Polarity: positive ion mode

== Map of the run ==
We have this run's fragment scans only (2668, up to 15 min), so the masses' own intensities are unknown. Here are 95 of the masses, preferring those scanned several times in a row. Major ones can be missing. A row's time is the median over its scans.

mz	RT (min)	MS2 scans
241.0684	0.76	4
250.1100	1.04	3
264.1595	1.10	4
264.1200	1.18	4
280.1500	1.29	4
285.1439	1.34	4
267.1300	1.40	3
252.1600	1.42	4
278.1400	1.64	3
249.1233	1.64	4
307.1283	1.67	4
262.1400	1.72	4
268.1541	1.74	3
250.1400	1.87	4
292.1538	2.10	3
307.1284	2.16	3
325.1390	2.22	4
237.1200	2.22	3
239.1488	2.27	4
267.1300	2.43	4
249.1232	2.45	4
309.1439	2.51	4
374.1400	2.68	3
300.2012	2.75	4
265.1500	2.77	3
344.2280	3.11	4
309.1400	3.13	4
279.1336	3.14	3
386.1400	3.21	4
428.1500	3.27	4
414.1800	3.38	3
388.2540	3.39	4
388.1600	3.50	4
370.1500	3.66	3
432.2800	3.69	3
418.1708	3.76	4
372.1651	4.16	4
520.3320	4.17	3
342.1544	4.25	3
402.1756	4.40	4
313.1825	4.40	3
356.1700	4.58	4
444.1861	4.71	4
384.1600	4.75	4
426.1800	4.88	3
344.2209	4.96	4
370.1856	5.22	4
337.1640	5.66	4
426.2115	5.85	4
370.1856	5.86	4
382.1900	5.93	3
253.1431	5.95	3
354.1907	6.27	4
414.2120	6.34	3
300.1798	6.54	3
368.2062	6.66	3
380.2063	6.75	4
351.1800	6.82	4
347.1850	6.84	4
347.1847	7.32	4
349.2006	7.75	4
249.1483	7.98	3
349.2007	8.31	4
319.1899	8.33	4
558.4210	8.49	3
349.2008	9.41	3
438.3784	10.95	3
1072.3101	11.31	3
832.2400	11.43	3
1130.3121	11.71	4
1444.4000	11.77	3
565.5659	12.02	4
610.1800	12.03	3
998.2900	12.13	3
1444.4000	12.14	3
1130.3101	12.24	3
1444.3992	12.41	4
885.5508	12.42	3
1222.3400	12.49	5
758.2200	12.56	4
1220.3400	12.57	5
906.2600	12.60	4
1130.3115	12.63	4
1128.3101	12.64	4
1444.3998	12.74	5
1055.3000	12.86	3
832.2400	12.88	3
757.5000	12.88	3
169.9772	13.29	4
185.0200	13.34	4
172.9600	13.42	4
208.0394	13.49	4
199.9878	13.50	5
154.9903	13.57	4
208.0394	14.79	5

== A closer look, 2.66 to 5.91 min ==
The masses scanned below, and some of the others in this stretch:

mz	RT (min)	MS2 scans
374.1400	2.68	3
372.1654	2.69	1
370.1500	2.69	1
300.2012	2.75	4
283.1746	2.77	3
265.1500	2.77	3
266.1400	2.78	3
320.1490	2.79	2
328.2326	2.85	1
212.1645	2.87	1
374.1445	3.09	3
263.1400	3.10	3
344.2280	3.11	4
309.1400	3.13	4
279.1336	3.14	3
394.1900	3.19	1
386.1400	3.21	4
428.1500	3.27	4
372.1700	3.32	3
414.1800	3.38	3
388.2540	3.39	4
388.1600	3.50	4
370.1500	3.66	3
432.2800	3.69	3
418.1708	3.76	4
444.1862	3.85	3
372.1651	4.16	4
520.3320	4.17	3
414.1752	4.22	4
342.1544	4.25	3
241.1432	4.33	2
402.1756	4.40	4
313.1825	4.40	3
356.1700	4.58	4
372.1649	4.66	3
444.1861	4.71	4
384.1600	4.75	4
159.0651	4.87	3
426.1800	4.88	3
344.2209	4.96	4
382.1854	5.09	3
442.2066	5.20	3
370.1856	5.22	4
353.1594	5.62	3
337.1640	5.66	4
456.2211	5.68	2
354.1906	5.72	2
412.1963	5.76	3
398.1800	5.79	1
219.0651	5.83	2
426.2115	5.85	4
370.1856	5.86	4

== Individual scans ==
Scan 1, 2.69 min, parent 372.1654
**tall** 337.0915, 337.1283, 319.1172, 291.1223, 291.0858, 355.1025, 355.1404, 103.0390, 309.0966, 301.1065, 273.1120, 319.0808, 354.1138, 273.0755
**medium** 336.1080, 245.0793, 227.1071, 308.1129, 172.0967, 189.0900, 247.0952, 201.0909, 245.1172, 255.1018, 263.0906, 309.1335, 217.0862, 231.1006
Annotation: Composition C17H26NO8+; not identified further. (p = 1.00).
Peak assignments: 103.0390 C4H7O3+; 172.0967 C8H14NO3+; 189.0900 C12H13O2+; 201.0909 C13H13O2+; 227.1071 C15H15O2+; 231.1006 C14H15O3+; 245.1172 C15H17O3+; 247.0952 C14H15O4+; 255.1018 C16H15O3+; 263.0906 C14H15O5+; 273.0755 C15H13O5+; 273.1120 C16H17O4+; 291.0858 C15H15O6+; 291.1223 C16H19O5+; 301.1065 C17H17O5+; 308.1129 C15H18NO6+; 309.0966 C15H17O7+; 309.1335 C16H21O6+ (loss of CH5NO2); 319.1172 C17H19O6+ (loss of 2 H2O + NH3); 337.1283 C17H21O7+ (loss of H2O + NH3)

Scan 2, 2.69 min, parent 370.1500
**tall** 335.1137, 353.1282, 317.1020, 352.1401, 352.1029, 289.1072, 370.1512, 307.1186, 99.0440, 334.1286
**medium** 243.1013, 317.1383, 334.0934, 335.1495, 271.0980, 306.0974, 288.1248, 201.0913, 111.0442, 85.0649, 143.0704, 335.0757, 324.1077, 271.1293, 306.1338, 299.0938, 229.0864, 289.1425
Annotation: Composition C17H24NO8+; not identified further.

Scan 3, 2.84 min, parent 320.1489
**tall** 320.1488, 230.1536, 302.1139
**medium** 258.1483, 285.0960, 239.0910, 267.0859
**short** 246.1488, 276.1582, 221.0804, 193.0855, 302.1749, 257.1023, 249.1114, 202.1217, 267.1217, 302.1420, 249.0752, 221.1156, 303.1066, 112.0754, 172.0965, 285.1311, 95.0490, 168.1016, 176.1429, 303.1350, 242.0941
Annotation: Ion formula probably C17H22NO5+. (p = 0.88).
Peak assignments: 95.0490 C6H7O+; 112.0754 C6H10NO+; 168.1016 C9H14NO2+; 172.0965 C8H14NO3+; 176.1429 C12H18N+; 193.0855 C11H13O3+; 202.1217 C13H16NO+; 221.0804 C12H13O4+ (loss of C5H9NO); 230.1536 C15H20NO+ (loss of C2H2O4); 239.0910 C12H15O5+ (loss of C5H7N); 246.1488 C15H20NO2+ (loss of C2H2O3); 249.0752 C13H13O5+ (loss of C4H9N); 249.1114 C14H17O4+ (loss of C3H5NO); 258.1483 C16H20NO2+ (loss of CH2O3); 267.1217 C14H19O5+ (loss of C3H3N); 276.1582 C16H22NO3+ (loss of CO2); 302.1139 C17H18O5+•; 320.1488 C17H22NO5+ (precursor)

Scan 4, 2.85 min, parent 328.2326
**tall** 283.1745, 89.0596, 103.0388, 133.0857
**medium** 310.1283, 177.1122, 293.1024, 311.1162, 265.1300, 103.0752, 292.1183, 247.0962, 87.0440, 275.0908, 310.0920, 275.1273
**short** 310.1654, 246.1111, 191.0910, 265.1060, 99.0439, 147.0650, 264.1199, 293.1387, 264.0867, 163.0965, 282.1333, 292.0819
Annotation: Likely formula C14H30O7 ([M+NH4]+, ion C14H34NO7+). (p = 0.93).
Peak assignments: 87.0440 C4H7O2+; 89.0596 C4H9O2+; 99.0439 C5H7O2+; 103.0388 C4H7O3+; 103.0752 C5H11O2+; 133.0857 C6H13O3+; 147.0650 C6H11O4+; 163.0965 C7H15O4+; 177.1122 C8H17O4+; 283.1745 C12H27O7+ (loss of C2H7N)

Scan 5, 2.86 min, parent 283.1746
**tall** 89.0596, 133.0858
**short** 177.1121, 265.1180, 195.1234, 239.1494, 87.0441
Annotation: Level 2: Hexaethylene glycol | C12H26O7 | [M+H]+ | OCCOCCOCCOCCOCCOCCO.
Peak assignments: 87.0441 C4H7O2+; 89.0596 C4H9O2+ (*CCOCCO); 133.0858 C6H13O3+ (*CCOCCOCCO); 177.1121 C8H17O4+ (*CCOCCOCCOCCO); 239.1494 C10H23O6+ (loss of C2H4O)

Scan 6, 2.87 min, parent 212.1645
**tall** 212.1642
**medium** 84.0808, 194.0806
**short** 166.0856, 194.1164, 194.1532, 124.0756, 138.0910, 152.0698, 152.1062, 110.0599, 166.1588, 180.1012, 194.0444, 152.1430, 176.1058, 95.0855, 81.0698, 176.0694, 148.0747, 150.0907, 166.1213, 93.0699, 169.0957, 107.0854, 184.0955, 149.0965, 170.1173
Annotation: Composition C12H22NO2+; not identified further. (p = 0.99).
Peak assignments: 81.0698 C6H9+; 84.0808 C5H10N+; 93.0699 C7H9+; 95.0855 C7H11+; 107.0854 C8H11+; 110.0599 C6H8NO+; 124.0756 C7H10NO+ (loss of C5H12O); 138.0910 C8H12NO+ (loss of C4H10O); 149.0965 C10H13O+; 150.0907 C9H12NO+; 152.1062 C9H14NO+ (loss of C3H8O); 152.1430 C10H18N+ (loss of C2H4O2); 166.1588 C11H20N+ (loss of CH2O2); 170.1173 C9H16NO2+ (loss of C3H6); 194.1532 C12H20NO+ (loss of H2O); 212.1642 C12H22NO2+ (precursor)

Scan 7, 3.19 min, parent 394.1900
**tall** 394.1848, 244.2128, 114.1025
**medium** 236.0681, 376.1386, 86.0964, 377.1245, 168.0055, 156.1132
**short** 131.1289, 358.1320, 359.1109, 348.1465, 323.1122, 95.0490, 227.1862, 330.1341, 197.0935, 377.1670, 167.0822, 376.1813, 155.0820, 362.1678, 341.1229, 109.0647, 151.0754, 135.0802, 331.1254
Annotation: Small ions: 156.1132 C7H14N3O+, 151.0754 C9H11O2+, 135.0802 C9H11O+, 131.1289 C5H15N4+, 114.1025 C5H12N3+, 109.0647 C7H9O+, 95.0490 C6H7O+, 86.0964 C5H12N+. Commonly read as 86.0964 (leucine or isoleucine immonium), though other structures fit. Ranked ion formulas (unconfirmed): C18H28N5O3S+ 0.09. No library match.

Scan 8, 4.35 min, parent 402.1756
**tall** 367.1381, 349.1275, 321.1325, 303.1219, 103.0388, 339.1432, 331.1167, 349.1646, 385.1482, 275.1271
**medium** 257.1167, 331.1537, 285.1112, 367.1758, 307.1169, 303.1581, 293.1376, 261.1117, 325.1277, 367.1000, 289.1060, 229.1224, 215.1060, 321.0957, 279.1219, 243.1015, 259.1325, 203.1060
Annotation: Likely formula C18H24O9 ([M+NH4]+, ion C18H28NO9+). (p = 0.96).
Peak assignments: 103.0388 C4H7O3+; 203.1060 C13H15O2+; 215.1060 C14H15O2+; 229.1224 C15H17O2+; 243.1015 C15H15O3+; 257.1167 C16H17O3+; 259.1325 C16H19O3+; 261.1117 C15H17O4+; 275.1271 C16H19O4+; 279.1219 C15H19O5+; 285.1112 C17H17O4+; 289.1060 C16H17O5+; 293.1376 C16H21O5+; 303.1219 C17H19O5+; 307.1169 C16H19O6+; 321.0957 C16H17O7+; 321.1325 C17H21O6+; 325.1277 C16H21O7+ (loss of C2H7NO2); 331.1167 C18H19O6+; 339.1432 C17H23O7+ (loss of CH5NO2); 349.1275 C18H21O7+ (loss of 2 H2O + NH3); 367.1381 C18H23O8+ (loss of H2O + NH3); 385.1482 C18H25O9+ (loss of NH3)

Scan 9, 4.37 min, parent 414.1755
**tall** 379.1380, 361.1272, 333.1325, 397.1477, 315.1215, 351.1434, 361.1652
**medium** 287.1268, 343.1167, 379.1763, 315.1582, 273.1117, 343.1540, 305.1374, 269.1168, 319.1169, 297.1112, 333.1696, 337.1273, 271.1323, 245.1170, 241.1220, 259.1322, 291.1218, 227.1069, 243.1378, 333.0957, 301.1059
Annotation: Likely formula C19H24O9 ([M+NH4]+, ion C19H28NO9+). (p = 0.98).
Peak assignments: 227.1069 C15H15O2+; 241.1220 C16H17O2+; 243.1378 C16H19O2+; 245.1170 C15H17O3+; 259.1322 C16H19O3+; 269.1168 C17H17O3+; 271.1323 C17H19O3+; 273.1117 C16H17O4+; 287.1268 C17H19O4+; 291.1218 C16H19O5+; 297.1112 C18H17O4+; 301.1059 C17H17O5+; 305.1374 C17H21O5+; 315.1215 C18H19O5+; 319.1169 C17H19O6+; 333.0957 C17H17O7+; 333.1325 C18H21O6+; 337.1273 C17H21O7+ (loss of C2H7NO2); 343.1167 C19H19O6+; 351.1434 C18H23O7+ (loss of CH5NO2); 361.1272 C19H21O7+ (loss of 2 H2O + NH3); 379.1380 C19H23O8+ (loss of H2O + NH3); 397.1477 C19H25O9+ (loss of NH3)

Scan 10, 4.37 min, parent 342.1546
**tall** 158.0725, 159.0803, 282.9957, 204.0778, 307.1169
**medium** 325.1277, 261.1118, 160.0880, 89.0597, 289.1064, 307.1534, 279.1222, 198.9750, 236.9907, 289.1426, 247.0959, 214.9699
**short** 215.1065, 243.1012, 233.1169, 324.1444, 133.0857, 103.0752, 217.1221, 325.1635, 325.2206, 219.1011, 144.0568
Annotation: Likely formula C16H20O7 ([M+NH4]+, ion C16H24NO7+). (p = 0.91).
Peak assignments: 89.0597 C4H9O2+; 103.0752 C5H11O2+; 133.0857 C6H13O3+; 158.0725 C11H10O+•; 159.0803 C11H11O+; 160.0880 C11H12O+•; 204.0778 C12H12O3+•; 215.1065 C14H15O2+; 217.1221 C14H17O2+; 219.1011 C13H15O3+; 233.1169 C14H17O3+; 243.1012 C15H15O3+; 247.0959 C14H15O4+; 261.1118 C15H17O4+; 279.1222 C15H19O5+ (loss of CH5NO2); 289.1064 C16H17O5+ (loss of 2 H2O + NH3); 307.1169 C16H19O6+ (loss of H2O + NH3); 324.1444 C16H22NO6+ (loss of H2O); 325.1277 C16H21O7+ (loss of NH3)

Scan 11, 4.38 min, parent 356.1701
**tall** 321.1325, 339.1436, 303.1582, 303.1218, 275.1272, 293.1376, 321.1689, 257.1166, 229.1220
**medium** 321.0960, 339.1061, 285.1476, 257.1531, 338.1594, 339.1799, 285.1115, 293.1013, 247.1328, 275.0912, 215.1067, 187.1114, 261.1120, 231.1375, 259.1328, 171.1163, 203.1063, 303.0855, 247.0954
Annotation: Likely formula C17H22O7 ([M+NH4]+, ion C17H26NO7+). (p = 0.96).
Peak assignments: 171.1163 C13H15+; 187.1114 C13H15O+; 203.1063 C13H15O2+; 215.1067 C14H15O2+; 229.1220 C15H17O2+; 231.1375 C15H19O2+; 247.0954 C14H15O4+; 247.1328 C15H19O3+; 257.1166 C16H17O3+; 259.1328 C16H19O3+; 261.1120 C15H17O4+; 275.0912 C15H15O5+; 275.1272 C16H19O4+; 285.1115 C17H17O4+; 293.1013 C15H17O6+; 293.1376 C16H21O5+ (loss of CH5NO2); 303.1218 C17H19O5+ (loss of 2 H2O + NH3); 321.1325 C17H21O6+ (loss of H2O + NH3); 338.1594 C17H24NO6+ (loss of H2O); 339.1436 C17H23O7+ (loss of NH3)

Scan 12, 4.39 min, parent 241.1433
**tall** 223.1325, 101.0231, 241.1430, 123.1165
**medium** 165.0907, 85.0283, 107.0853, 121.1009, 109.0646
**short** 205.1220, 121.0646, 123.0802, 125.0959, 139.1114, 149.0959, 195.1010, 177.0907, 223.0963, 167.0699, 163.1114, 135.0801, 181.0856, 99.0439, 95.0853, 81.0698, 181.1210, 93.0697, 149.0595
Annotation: Likely formula C13H20O4 ([M+H]+, ion C13H21O4+). (p = 0.95).
Peak assignments: 81.0698 C6H9+; 85.0283 C4H5O2+; 93.0697 C7H9+; 95.0853 C7H11+; 99.0439 C5H7O2+; 101.0231 C4H5O3+; 107.0853 C8H11+; 109.0646 C7H9O+; 121.0646 C8H9O+; 121.1009 C9H13+; 123.0802 C8H11O+; 123.1165 C9H15+; 125.0959 C8H13O+; 135.0801 C9H11O+; 139.1114 C9H15O+; 149.0959 C10H13O+ (loss of C3H8O3); 163.1114 C11H15O+ (loss of C2H6O3); 165.0907 C10H13O2+ (loss of C3H8O2); 167.0699 C9H11O3+ (loss of C4H10O); 177.0907 C11H13O2+; 181.0856 C10H13O3+ (loss of C3H8O); 181.1210 C11H17O2+ (loss of C2H4O2); 195.1010 C11H15O3+ (loss of C2H6O); 205.1220 C13H17O2+ (loss of 2 H2O); 223.1325 C13H19O3+ (loss of H2O); 241.1430 C13H21O4+ (precursor)

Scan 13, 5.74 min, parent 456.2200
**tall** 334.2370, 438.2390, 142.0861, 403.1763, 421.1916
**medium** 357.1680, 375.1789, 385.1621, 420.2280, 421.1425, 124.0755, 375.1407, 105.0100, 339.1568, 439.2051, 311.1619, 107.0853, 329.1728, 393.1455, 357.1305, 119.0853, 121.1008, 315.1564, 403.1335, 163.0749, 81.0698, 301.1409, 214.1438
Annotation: Composition C22H34NO9+; not identified further. (p = 0.97).
Peak assignments: 81.0698 C6H9+; 107.0853 C8H11+; 119.0853 C9H11+; 121.1008 C9H13+; 163.0749 C10H11O2+; 214.1438 C11H20NO3+; 334.2370 C20H32NO3+; 357.1680 C21H25O5+; 375.1789 C21H27O6+

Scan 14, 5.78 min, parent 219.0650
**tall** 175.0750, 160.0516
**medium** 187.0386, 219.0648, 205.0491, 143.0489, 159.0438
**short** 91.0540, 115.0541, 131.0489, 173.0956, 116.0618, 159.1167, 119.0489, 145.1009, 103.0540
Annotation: Composition C12H11O4+; not identified further. (p = 1.00).
Peak assignments: 91.0540 C7H7+; 115.0541 C9H7+; 143.0489 C10H7O+ (loss of C2H4O3); 159.0438 C10H7O2+ (loss of C2H4O2); 160.0516 C10H8O2+•; 175.0750 C11H11O2+ (loss of CO2); 187.0386 C11H7O3+ (loss of CH4O); 205.0491 C11H9O4+ (loss of CH2); 219.0648 C12H11O4+ (precursor)

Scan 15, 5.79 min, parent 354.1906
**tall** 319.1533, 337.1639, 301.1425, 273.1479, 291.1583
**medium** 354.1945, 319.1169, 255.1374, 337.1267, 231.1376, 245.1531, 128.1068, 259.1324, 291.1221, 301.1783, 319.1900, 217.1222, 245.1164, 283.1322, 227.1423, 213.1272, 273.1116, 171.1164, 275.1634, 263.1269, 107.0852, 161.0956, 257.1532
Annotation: Composition C18H28NO6+; not identified further. (p = 1.00).
Peak assignments: 107.0852 C8H11+; 161.0956 C11H13O+; 171.1164 C13H15+; 213.1272 C15H17O+; 217.1222 C14H17O2+; 227.1423 C16H19O+; 231.1376 C15H19O2+; 245.1164 C15H17O3+; 245.1531 C16H21O2+; 255.1374 C17H19O2+; 257.1532 C17H21O2+; 259.1324 C16H19O3+; 263.1269 C15H19O4+ (loss of C3H9NO2); 273.1116 C16H17O4+; 273.1479 C17H21O3+; 275.1634 C17H23O3+ (loss of CH5NO3); 283.1322 C18H19O3+; 291.1221 C16H19O5+; 291.1583 C17H23O4+ (loss of CH5NO2); 301.1425 C18H21O4+ (loss of 2 H2O + NH3); 319.1533 C18H23O5+ (loss of H2O + NH3); 337.1639 C18H25O6+ (loss of NH3); 354.1945 C18H28NO6+ (precursor)

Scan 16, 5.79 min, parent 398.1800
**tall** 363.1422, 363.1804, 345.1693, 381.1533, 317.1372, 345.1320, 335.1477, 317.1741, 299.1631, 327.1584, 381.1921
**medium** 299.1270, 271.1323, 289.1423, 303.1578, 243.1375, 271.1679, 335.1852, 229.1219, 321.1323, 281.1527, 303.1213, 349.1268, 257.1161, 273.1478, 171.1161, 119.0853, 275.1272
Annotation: Likely formula C19H24O8 ([M+NH4]+, ion C19H28NO8+). (p = 0.96).
Peak assignments: 119.0853 C9H11+; 171.1161 C13H15+; 229.1219 C15H17O2+; 243.1375 C16H19O2+; 257.1161 C16H17O3+; 271.1323 C17H19O3+; 271.1679 C18H23O2+; 273.1478 C17H21O3+; 275.1272 C16H19O4+; 289.1423 C17H21O4+; 299.1270 C18H19O4+; 303.1213 C17H19O5+; 303.1578 C18H23O4+ (loss of CH5NO4); 317.1372 C18H21O5+; 321.1323 C17H21O6+ (loss of C2H7NO2); 335.1477 C18H23O6+ (loss of CH5NO2); 345.1320 C19H21O6+ (loss of 2 H2O + NH3); 349.1268 C18H21O7+; 363.1422 C19H23O7+ (loss of H2O + NH3); 381.1533 C19H25O8+ (loss of NH3)

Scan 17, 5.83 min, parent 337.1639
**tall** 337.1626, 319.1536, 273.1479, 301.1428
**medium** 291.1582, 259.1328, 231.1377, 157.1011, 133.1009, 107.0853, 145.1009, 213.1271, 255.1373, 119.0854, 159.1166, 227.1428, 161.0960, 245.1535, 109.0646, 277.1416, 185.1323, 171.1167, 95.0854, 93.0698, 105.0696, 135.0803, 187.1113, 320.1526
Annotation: Composition C18H25O6+; not identified further. (p = 1.00).
Peak assignments: 93.0698 C7H9+; 95.0854 C7H11+; 105.0696 C8H9+; 107.0853 C8H11+; 109.0646 C7H9O+; 119.0854 C9H11+; 133.1009 C10H13+; 135.0803 C9H11O+; 157.1011 C12H13+; 159.1166 C12H15+; 161.0960 C11H13O+; 171.1167 C13H15+; 185.1323 C14H17+; 187.1113 C13H15O+; 213.1271 C15H17O+; 227.1428 C16H19O+; 231.1377 C15H19O2+; 245.1535 C16H21O2+ (loss of C2H4O4); 255.1373 C17H19O2+; 259.1328 C16H19O3+ (loss of C2H6O3); 273.1479 C17H21O3+ (loss of CH2O2 + H2O); 291.1582 C17H23O4+ (loss of CH2O2); 301.1428 C18H21O4+ (loss of 2 H2O); 319.1536 C18H23O5+ (loss of H2O); 337.1626 C18H25O6+ (precursor)

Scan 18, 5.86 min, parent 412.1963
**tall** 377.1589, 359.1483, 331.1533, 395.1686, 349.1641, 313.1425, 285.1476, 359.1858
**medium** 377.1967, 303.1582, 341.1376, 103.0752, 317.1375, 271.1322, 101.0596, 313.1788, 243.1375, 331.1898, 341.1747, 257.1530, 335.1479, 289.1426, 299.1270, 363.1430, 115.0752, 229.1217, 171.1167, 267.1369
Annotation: Likely formula C20H26O8 ([M+NH4]+, ion C20H30NO8+). (p = 0.97).
Peak assignments: 101.0596 C5H9O2+; 103.0752 C5H11O2+; 115.0752 C6H11O2+; 171.1167 C13H15+; 229.1217 C15H17O2+; 243.1375 C16H19O2+; 257.1530 C17H21O2+; 267.1369 C18H19O2+; 271.1322 C17H19O3+; 285.1476 C18H21O3+; 289.1426 C17H21O4+; 299.1270 C18H19O4+; 303.1582 C18H23O4+; 313.1425 C19H21O4+; 317.1375 C18H21O5+; 331.1533 C19H23O5+; 335.1479 C18H23O6+ (loss of C2H7NO2); 341.1376 C20H21O5+; 349.1641 C19H25O6+ (loss of CH5NO2); 359.1483 C20H23O6+ (loss of 2 H2O + NH3); 363.1430 C19H23O7+; 377.1589 C20H25O7+ (loss of H2O + NH3); 395.1686 C20H27O8+ (loss of NH3)

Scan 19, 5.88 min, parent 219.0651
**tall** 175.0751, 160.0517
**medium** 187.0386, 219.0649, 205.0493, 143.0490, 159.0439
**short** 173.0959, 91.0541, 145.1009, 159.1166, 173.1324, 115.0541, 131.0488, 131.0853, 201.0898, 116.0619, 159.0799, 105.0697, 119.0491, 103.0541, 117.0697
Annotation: Composition C12H11O4+; not identified further. (p = 1.00).
Peak assignments: 91.0541 C7H7+; 115.0541 C9H7+; 143.0490 C10H7O+ (loss of C2H4O3); 159.0439 C10H7O2+ (loss of C2H4O2); 160.0517 C10H8O2+•; 175.0751 C11H11O2+ (loss of CO2); 187.0386 C11H7O3+ (loss of CH4O); 205.0493 C11H9O4+ (loss of CH2); 219.0649 C12H11O4+ (precursor)

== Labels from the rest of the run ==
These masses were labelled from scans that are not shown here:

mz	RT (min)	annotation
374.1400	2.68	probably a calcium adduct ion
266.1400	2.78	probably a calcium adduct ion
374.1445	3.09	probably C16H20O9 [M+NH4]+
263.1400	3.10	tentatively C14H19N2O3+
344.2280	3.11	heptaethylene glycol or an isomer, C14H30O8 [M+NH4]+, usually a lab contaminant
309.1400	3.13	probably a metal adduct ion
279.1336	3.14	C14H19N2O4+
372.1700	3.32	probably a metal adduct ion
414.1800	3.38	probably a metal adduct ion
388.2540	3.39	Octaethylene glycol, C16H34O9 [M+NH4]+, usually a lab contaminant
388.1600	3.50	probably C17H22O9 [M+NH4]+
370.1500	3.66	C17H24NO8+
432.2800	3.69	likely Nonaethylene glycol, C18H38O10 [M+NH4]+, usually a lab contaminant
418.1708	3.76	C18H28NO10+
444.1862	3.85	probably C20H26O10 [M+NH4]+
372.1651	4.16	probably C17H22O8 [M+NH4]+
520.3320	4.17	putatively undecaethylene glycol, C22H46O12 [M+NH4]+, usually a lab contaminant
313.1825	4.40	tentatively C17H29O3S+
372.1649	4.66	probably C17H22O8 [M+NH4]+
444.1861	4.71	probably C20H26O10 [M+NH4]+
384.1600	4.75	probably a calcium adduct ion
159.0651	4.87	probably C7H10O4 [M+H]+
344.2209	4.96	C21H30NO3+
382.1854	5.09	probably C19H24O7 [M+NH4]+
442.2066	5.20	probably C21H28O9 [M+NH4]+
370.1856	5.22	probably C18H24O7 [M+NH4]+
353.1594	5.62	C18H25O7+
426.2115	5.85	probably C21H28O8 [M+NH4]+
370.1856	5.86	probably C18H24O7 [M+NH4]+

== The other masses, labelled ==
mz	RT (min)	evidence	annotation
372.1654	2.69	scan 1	C17H26NO8+
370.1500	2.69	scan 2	probably C17H24NO8+
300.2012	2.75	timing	probably [M+NH4]+ of the molecule that gives 283.1746 (putatively Hexaethylene glycol), usually a lab contaminant
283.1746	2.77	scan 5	putatively Hexaethylene glycol, C12H26O7 [M+H]+, usually a lab contaminant
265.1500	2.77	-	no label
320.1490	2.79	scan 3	tentatively C17H22NO5+
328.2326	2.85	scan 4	probably C14H30O7 [M+NH4]+
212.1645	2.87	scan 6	C12H22NO2+
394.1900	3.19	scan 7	no label
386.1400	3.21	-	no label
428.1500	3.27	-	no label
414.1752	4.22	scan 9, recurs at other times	probably C19H24O9 [M+NH4]+ (perhaps background, or a peak's tail)
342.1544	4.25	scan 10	probably C16H20O7 [M+NH4]+
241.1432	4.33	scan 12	probably C13H20O4 [M+H]+
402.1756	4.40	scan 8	probably C18H24O9 [M+NH4]+
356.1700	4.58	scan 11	probably C17H22O7 [M+NH4]+
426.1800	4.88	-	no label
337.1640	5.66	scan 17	C18H25O6+
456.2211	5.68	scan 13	C22H34NO9+
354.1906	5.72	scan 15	C18H28NO6+
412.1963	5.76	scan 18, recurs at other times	probably C20H26O8 [M+NH4]+ (perhaps background, or a peak's tail)
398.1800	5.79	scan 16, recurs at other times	probably C19H24O8 [M+NH4]+ (perhaps background, or a peak's tail)
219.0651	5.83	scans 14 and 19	C12H11O4+

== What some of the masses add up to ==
- At 2.77 min, 2 masses probably come from one molecule, putatively Hexaethylene glycol (C12H26O7), usually a lab contaminant: 283.1746 [M+H]+ and 300.2012 [M+NH4]+.